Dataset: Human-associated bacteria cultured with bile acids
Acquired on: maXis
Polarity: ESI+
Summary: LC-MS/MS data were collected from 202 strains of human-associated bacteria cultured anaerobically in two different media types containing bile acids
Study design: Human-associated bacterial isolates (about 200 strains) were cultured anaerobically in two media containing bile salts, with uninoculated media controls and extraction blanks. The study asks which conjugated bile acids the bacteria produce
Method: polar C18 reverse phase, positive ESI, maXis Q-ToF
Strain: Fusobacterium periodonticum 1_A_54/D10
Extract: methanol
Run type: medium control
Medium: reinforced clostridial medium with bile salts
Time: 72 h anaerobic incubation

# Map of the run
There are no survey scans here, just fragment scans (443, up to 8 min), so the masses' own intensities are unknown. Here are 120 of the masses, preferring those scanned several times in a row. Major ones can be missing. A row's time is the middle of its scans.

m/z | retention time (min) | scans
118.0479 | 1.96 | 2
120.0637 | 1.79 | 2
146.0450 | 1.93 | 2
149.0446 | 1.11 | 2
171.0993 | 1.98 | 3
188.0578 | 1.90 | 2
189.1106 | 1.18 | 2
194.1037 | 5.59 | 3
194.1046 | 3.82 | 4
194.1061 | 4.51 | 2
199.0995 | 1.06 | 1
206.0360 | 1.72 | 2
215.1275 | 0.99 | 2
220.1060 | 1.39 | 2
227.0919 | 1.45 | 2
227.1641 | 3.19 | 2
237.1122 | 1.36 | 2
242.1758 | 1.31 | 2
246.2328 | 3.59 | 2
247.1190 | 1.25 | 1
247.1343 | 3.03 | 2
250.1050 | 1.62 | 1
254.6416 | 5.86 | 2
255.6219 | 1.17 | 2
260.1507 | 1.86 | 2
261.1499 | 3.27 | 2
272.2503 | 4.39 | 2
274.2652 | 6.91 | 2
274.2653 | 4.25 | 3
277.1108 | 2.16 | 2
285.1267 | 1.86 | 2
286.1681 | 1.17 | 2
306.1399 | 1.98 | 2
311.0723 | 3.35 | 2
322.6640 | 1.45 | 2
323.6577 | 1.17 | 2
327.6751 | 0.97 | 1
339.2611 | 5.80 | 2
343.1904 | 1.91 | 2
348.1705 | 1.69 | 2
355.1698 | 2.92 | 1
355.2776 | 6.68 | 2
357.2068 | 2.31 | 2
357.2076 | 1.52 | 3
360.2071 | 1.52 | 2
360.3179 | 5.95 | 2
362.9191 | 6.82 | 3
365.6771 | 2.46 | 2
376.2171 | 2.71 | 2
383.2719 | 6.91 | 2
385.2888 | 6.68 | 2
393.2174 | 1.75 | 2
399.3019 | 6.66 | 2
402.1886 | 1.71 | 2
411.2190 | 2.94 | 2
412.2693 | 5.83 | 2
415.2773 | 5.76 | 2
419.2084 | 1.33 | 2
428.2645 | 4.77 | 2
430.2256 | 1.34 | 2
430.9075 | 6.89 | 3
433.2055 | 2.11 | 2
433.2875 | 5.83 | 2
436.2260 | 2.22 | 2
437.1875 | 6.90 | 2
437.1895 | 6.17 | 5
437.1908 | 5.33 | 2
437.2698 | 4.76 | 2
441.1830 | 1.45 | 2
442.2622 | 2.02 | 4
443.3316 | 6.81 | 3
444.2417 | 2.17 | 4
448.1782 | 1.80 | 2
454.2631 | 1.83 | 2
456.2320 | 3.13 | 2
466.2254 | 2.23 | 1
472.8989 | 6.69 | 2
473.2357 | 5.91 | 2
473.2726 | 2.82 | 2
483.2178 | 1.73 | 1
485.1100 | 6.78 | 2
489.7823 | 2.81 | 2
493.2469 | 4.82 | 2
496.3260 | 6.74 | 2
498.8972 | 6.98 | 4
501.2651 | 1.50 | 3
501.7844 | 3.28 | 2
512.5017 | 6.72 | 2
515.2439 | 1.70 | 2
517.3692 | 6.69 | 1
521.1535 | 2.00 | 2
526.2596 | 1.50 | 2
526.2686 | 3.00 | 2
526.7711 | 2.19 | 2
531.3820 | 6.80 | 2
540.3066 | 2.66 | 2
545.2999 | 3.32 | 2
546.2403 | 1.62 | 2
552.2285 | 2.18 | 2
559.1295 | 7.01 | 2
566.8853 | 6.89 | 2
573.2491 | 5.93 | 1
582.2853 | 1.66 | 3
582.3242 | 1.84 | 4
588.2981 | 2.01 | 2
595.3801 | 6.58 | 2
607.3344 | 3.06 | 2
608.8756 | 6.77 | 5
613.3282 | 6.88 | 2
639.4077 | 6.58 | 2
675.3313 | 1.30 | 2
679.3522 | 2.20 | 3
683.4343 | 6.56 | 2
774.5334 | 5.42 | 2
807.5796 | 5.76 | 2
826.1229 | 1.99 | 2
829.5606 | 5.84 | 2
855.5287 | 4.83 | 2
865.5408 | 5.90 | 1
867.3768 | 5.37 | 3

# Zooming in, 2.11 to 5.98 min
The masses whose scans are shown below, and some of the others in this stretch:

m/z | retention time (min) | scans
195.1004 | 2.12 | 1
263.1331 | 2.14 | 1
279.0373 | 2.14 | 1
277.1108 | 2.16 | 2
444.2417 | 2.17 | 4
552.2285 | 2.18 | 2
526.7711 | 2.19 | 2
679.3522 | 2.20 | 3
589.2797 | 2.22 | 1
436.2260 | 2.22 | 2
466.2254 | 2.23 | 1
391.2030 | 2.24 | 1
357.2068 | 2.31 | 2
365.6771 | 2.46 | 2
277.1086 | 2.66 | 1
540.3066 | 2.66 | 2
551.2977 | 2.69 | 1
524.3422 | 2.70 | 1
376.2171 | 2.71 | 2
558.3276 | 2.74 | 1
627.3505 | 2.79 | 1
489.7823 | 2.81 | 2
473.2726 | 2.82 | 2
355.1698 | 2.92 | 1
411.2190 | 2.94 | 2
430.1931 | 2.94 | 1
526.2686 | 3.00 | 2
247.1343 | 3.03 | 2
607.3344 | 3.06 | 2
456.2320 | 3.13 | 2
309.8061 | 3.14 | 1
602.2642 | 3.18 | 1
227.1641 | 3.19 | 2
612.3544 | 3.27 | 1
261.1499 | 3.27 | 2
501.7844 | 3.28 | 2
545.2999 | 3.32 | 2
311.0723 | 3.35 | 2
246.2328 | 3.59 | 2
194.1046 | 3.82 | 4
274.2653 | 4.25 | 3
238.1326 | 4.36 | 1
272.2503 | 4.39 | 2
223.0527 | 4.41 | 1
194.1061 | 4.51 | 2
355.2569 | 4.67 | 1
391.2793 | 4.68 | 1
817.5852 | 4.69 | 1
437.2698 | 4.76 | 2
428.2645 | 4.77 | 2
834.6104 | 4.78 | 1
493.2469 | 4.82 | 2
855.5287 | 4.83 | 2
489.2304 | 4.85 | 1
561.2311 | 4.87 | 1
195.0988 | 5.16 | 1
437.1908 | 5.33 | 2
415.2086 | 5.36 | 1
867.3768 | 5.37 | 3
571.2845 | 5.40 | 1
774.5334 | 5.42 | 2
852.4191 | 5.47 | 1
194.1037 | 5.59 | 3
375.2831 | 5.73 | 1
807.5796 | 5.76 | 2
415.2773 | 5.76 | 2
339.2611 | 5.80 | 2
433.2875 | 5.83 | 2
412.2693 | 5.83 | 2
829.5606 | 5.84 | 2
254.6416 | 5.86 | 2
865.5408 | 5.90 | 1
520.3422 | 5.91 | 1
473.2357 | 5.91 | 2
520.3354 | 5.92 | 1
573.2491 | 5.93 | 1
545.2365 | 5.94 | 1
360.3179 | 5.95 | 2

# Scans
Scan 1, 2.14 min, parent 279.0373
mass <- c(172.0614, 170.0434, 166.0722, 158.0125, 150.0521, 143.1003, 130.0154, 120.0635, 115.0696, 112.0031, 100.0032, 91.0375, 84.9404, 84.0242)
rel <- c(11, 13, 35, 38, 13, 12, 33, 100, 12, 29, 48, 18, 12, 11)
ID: Small ions: 112.0031 C4H2NO3+, 100.0032 C3H2NO3+. Formula: undetermined. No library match.

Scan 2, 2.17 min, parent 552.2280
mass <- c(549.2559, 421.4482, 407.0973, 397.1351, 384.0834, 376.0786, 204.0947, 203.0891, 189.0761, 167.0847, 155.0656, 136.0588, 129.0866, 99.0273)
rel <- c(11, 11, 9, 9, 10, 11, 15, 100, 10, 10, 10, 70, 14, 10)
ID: Ion C24H34N5O10+, likely [M+H]+ of C24H33N5O10; structure open. (p = 0.85). Class: Polypeptides. This scan alone may not settle the call.
Annotated peaks:
407.0973 = C19H19O10+
397.1351 = C16H21N4O8+
376.0786 = C16H14N3O8+
167.0847 = C13H11+
155.0656 = C3H11N2O5+
Candidates for C24H33N5O10 [M+H]+, with the chance of each:
CC(NC(=O)C(N)CC(=O)O)C(=O)NC(Cc1ccc(O)cc1)C(=O)N1CCCC1C(=O)NC(CO)C(=O)O, p=0.44
not listed, p=0.56

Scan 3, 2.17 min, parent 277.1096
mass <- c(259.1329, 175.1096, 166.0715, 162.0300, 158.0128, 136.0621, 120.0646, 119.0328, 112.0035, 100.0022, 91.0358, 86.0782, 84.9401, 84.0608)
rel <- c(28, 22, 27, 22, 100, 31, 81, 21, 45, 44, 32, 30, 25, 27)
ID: Small ions: 120.0646 C4H10NO3+. Formula: undetermined. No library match.

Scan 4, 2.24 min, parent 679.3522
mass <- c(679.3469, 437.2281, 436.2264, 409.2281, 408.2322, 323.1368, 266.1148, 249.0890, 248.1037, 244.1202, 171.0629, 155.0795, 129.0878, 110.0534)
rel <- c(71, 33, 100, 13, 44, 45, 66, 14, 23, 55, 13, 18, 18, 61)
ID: Level 4: C38H43FN8O3 | [M+H]+.
Annotated peaks:
679.3469 = precursor
248.1037 = C12H14N3O3+
110.0534 = C7H7F+•

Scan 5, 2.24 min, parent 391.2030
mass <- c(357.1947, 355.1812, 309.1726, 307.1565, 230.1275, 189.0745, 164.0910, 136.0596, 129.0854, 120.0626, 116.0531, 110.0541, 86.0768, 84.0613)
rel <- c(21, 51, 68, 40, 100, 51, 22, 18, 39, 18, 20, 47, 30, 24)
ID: Mass differences fit 2 H2O to 355.1812. Formula: undetermined. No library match.

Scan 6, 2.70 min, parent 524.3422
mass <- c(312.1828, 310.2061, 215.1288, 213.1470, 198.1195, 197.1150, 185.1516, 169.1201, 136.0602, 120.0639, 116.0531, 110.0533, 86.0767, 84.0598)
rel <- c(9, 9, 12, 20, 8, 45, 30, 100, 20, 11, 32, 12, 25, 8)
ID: Tentatively CC(C)CC(NC(=O)C(N)C(C)C)C(=O)N1CCCC1C(=O)NC(C(=O)N1CCCC1C(=O)O)C(C)C or a related isomer (C26H45N5O6, [M+H]+). (p = 0.50). Class: Polypeptides. This scan alone may not settle the call.
Annotated peaks:
197.1150 = C9H15N3O2+•
136.0602 = C4H10NO4+
Candidates for C26H45N5O6 [M+H]+, with the chance of each:
CC(C)CC(NC(=O)C(N)C(C)C)C(=O)N1CCCC1C(=O)NC(C(=O)N1CCCC1C(=O)O)C(C)C, p=0.36
CCC(C)C(NC(=O)C(N)C(C)C)C(=O)N1CCCC1C(=O)NC(C(=O)N1CCCC1C(=O)O)C(C)C (in silico), p=0.04
not listed, p=0.60

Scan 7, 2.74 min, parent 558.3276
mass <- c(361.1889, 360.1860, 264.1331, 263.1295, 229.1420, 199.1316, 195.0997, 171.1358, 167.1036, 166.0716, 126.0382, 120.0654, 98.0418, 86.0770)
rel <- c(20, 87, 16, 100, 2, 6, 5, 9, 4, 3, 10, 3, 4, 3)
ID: Tentatively CC(C)C(N)C(=O)NC(C(=O)N1CCCC1C(=O)N1CCCC1C(=O)NC(Cc1ccccc1)C(=O)O)C(C)C or a related isomer (C29H43N5O6, [M+H]+). This scan alone may not settle the call. (p = 0.61).
Annotated peaks:
360.1860 = C14H26N5O6+
263.1295 = C16H15N4+

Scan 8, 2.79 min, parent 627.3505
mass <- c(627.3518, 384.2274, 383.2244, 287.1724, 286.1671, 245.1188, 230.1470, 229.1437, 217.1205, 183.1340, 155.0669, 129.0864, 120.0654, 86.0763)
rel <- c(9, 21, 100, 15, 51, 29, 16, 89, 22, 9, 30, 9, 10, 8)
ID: Ion C32H47N6O7+, likely [M+H]+ of C32H46N6O7; structure open. This scan alone may not settle the call. (p = 0.71).
Annotated peaks:
627.3518 = precursor
383.2244 = C13H31N6O7+
286.1671 = C15H20N5O+
245.1188 = C18H15N+•
217.1205 = C10H13N6+
120.0654 = C4H10NO3+
Candidates for C32H46N6O7 [M+H]+, with the chance of each:
Isoleucine, L-prolyl-phenylalanyl-prolylglycyl-prolyl-, CCC(C)C(NC(=O)C1CCCN1C(=O)CNC(=O)C1CCCN1C(=O)C(Cc1ccccc1)NC(=O)C1CCCN1)C(=O)O, p=0.28
not listed, p=0.72

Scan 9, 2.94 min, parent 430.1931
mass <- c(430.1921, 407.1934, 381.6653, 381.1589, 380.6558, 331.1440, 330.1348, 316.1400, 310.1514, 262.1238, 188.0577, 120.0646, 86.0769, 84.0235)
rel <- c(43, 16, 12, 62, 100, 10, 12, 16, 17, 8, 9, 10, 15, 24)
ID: Small ions: 120.0646 C4H10NO3+. Formula: undetermined. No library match.

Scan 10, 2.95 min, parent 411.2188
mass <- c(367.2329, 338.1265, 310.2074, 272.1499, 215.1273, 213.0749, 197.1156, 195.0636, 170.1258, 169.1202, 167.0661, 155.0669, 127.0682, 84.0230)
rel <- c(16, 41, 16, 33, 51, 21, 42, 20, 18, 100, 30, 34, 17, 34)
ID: Ion formula probably C23H28FN4O2+. This scan alone may not settle the call.

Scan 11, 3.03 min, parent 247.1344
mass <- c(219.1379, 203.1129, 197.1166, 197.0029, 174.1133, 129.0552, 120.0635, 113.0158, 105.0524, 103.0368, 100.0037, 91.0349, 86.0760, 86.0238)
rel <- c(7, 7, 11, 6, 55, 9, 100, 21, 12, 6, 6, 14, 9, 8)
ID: Small ions: 129.0552 C6H9O3+. Formula: undetermined. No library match.

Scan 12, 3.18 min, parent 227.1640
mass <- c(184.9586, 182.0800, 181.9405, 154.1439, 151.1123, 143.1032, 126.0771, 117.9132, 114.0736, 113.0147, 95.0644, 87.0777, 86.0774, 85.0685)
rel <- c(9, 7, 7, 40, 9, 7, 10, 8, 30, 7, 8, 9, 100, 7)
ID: Ion formula probably C13H23O3+. This spectrum alone may not be enough to confirm it. Some main peaks are unassigned, so the spectrum may be mixed.

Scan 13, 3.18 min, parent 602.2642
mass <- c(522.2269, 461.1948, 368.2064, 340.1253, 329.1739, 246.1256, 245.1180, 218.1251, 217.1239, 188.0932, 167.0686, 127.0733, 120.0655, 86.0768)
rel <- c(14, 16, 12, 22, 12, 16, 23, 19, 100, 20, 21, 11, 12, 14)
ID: Ion C29H40N5O7S+, likely [M+H]+ of C29H39N5O7S; structure open. This scan alone may not settle the call. (p = 0.85).
Annotated peaks:
522.2269 = C25H36N3O7S+ (C4H4N2 lost)
340.1253 = C13H18N5O6+
245.1180 = C15H17O3+
188.0932 = C9H10N5+
167.0686 = C7H9N3O2+•
120.0655 = C4H10NO3+
Candidates for C29H39N5O7S [M+H]+, with the chance of each:
CSCCC(NC(=O)C1CCC(=O)N1)C(=O)N1CCCC1C(=O)NC(Cc1ccccc1)C(=O)N1CCCC1C(=O)O (in silico), p=0.18
not listed, p=0.82

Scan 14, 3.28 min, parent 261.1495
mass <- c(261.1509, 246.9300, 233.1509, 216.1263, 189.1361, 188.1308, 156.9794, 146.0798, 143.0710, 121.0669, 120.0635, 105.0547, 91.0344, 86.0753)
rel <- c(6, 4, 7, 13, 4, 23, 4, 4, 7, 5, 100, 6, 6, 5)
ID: Small ions: 143.0710 C7H11O3+, 105.0547 C4H9O3+. Formula: undetermined. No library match.

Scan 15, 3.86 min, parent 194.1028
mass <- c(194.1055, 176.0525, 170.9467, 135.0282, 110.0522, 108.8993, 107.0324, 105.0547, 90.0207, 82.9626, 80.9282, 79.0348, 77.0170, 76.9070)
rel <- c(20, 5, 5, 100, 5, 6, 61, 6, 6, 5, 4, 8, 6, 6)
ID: Mass differences fit C3H9N to 135.0282. Small ions: 105.0547 C4H9O3+. Formula: undetermined. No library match.

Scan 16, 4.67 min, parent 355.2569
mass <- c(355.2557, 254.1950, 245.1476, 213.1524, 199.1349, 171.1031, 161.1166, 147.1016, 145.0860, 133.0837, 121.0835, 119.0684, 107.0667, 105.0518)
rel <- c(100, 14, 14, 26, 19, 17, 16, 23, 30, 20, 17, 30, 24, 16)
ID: Small ions: 145.0860 C7H13O3+. Formula: undetermined. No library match.

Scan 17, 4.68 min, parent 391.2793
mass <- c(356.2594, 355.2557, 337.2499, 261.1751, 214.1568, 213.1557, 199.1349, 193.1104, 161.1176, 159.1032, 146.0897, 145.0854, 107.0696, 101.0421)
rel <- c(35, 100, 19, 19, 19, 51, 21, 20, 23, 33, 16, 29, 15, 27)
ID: Small ions: 161.1176 C8H17O3+, 107.0696 C4H11O3+. Formula: undetermined. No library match.

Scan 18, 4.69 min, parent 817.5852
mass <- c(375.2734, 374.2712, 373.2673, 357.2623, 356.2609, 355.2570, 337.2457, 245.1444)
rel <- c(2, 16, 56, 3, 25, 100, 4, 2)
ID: Ion formula probably C48H81O10+. Another ion of the same compound would help confirm this. Some main peaks are unassigned, so the spectrum may be mixed.

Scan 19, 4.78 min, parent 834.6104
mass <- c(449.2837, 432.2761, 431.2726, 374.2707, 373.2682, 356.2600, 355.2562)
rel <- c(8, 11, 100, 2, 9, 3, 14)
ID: Ion formula probably C48H84NO10+. (p = 0.61).
Annotated peaks:
449.2837 = C33H37O+
431.2726 = C33H35+

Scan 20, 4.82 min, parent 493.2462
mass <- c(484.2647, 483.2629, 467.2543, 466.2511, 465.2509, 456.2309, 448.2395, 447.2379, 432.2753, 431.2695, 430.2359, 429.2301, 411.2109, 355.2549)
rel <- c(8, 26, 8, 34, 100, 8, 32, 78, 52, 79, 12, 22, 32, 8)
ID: Ion formula probably C27H33N4O5+. This scan alone may not settle the call.

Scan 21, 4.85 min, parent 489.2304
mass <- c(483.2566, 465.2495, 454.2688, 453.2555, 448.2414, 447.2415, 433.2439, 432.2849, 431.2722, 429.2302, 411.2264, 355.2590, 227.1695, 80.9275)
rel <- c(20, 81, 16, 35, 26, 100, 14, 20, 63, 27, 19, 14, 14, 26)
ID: Mass differences fit HCl to 453.2555. Formula: undetermined. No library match.

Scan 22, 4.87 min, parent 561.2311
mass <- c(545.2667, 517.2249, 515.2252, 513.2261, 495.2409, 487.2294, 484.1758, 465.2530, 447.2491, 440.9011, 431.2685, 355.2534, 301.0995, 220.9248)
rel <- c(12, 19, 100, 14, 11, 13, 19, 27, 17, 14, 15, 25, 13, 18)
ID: Mass differences fit CH2O2 to 515.2252, CH4S to 513.2261, C2H2O3 to 487.2294. Formula: undetermined. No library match.

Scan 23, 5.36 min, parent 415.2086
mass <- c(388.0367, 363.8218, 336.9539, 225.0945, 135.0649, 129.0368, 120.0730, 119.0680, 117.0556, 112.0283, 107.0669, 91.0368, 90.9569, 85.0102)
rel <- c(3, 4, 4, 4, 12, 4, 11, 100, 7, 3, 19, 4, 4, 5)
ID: Ion formula probably C22H32NaO6+. This scan alone may not settle the call.

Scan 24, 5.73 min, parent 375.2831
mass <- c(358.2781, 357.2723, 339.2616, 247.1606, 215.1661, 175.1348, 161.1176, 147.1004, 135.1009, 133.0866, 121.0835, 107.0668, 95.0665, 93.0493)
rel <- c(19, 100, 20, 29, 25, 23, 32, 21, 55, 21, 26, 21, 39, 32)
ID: Mass differences fit H2O to 357.2723, 2 H2O to 339.2616. Small ions: 161.1176 C8H17O3+, 135.1009 C6H15O3+, 133.0866 C6H13O3+. Possible markers: 133.0866 (polyethylene glycol unit). Formula: undetermined. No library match.

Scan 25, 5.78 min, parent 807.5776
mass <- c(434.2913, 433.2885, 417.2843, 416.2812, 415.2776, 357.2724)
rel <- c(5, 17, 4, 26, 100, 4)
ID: Composition C48H80NaO8+; not identified further. This scan alone may not settle the call. Some main peaks are unassigned, so the spectrum may be mixed.

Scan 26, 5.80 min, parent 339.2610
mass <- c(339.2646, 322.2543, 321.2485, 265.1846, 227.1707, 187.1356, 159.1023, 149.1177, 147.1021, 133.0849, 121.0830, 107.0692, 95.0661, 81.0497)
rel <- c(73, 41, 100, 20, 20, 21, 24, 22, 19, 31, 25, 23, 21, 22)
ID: Small ions: 159.1023 C8H15O3+, 149.1177 C7H17O3+, 147.1021 C7H15O3+. Formula: undetermined. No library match.

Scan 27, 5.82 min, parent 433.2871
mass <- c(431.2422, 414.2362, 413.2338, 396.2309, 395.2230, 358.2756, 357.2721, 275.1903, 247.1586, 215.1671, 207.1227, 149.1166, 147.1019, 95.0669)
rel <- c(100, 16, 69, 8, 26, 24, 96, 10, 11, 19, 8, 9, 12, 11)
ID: Small ions: 149.1166 C7H17O3+, 147.1019 C7H15O3+. Formula: undetermined. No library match.

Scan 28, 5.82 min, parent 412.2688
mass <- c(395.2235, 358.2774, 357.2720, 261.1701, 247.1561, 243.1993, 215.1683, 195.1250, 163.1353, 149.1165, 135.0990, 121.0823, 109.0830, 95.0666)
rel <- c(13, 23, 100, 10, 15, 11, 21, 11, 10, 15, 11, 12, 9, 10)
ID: Ion formula probably C22H38NO6+. This scan alone may not settle the call. Some main peaks are unassigned, so the spectrum may be mixed.

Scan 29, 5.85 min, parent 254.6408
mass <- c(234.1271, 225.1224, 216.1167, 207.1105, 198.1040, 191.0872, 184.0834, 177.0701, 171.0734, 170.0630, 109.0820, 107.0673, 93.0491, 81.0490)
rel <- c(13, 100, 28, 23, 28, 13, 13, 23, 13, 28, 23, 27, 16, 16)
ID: Formula: undetermined. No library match.

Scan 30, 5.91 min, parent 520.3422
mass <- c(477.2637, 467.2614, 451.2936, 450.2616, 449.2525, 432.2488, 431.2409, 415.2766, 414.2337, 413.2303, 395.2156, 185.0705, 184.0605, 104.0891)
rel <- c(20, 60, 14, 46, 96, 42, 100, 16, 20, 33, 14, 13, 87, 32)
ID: Tentatively the lipid LPC 18:2 (C26H50NO7P, [M+H]+). This scan alone may not settle the call. (p = 0.58).
Annotated peaks:
450.2616 = C21H41NO7P+ (C5H10 lost)
432.2488 = C21H39NO6P+ (C5H12O lost)
431.2409 = C21H38NO6P+•
184.0605 = C8H10NO4+

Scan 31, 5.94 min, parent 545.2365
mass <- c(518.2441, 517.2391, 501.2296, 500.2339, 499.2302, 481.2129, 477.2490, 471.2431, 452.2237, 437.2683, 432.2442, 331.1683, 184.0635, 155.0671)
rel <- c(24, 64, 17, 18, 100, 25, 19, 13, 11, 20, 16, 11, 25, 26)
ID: Mass differences fit CO to 517.2391, CH2O2 to 499.2302. Formula: undetermined. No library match.

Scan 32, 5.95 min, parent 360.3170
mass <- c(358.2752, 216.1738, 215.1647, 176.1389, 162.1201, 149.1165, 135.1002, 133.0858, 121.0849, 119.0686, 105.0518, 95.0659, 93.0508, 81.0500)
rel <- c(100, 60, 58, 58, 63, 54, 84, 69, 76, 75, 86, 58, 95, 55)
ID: Small ions: 149.1165 C7H17O3+. Formula: undetermined. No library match.

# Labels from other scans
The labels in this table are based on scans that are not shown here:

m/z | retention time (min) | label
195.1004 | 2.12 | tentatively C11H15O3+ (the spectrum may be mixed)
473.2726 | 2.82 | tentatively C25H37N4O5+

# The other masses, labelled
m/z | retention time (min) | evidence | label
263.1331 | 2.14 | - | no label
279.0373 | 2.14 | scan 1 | no label
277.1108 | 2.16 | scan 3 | no label
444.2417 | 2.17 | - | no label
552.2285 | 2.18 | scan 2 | probably C24H33N5O10 [M+H]+
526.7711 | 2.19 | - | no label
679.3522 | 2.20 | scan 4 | probably C38H43FN8O3 [M+H]+
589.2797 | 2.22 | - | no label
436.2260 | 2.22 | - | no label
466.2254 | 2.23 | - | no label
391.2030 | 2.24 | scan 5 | no label
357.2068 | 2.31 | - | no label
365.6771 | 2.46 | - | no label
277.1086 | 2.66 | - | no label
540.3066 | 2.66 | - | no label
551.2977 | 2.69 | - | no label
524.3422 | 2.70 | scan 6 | tentatively CC(C)CC(NC(=O)C(N)C(C)C)C(=O)N1CCCC1C(=O)NC(C(=O)N1CCCC1C(=O)O)C(C)C or an isomer, C26H45N5O6 [M+H]+
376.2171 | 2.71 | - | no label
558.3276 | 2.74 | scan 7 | tentatively CC(C)C(N)C(=O)NC(C(=O)N1CCCC1C(=O)N1CCCC1C(=O)NC(Cc1ccccc1)C(=O)O)C(C)C or an isomer, C29H43N5O6 [M+H]+
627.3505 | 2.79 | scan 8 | probably C32H46N6O7 [M+H]+
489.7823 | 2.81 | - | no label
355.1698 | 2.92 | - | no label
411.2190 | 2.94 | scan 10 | tentatively C23H28FN4O2+
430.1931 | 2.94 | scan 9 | no label
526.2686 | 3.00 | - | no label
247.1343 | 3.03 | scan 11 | no label
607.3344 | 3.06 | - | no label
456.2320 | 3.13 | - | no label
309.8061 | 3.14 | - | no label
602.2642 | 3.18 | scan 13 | probably C29H39N5O7S [M+H]+
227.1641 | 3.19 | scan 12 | tentatively C13H23O3+ (the spectrum may be mixed)
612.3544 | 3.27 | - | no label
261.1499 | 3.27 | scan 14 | no label
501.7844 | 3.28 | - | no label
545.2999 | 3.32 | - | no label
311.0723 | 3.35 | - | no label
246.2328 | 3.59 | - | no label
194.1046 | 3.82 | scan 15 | no label
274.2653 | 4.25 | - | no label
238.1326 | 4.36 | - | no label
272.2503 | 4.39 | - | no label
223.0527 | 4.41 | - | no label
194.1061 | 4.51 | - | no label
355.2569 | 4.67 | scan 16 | no label
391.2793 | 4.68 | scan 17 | no label
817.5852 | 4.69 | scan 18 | tentatively C48H81O10+ (the spectrum may be mixed)
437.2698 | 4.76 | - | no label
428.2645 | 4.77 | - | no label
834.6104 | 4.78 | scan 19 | tentatively C48H84NO10+
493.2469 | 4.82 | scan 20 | tentatively C27H33N4O5+
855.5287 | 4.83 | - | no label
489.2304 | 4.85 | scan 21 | no label
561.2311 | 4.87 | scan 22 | no label
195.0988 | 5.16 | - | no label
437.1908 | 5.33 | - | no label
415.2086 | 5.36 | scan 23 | tentatively C22H32NaO6+
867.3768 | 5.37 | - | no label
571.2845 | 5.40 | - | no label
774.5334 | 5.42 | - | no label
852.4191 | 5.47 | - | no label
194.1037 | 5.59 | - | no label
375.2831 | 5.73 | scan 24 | no label
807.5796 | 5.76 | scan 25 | probably C48H80NaO8+ (the spectrum may be mixed)
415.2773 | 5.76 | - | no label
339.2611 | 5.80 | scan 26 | no label
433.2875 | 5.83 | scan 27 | no label
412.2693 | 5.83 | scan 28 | tentatively C22H38NO6+ (the spectrum may be mixed)
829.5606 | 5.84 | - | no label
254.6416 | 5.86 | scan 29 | no label
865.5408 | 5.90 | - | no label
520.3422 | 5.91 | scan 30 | tentatively LPC 18:2, C26H50NO7P [M+H]+
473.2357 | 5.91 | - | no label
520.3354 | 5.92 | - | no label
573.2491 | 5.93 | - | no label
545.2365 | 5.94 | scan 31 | no label
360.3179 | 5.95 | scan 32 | no label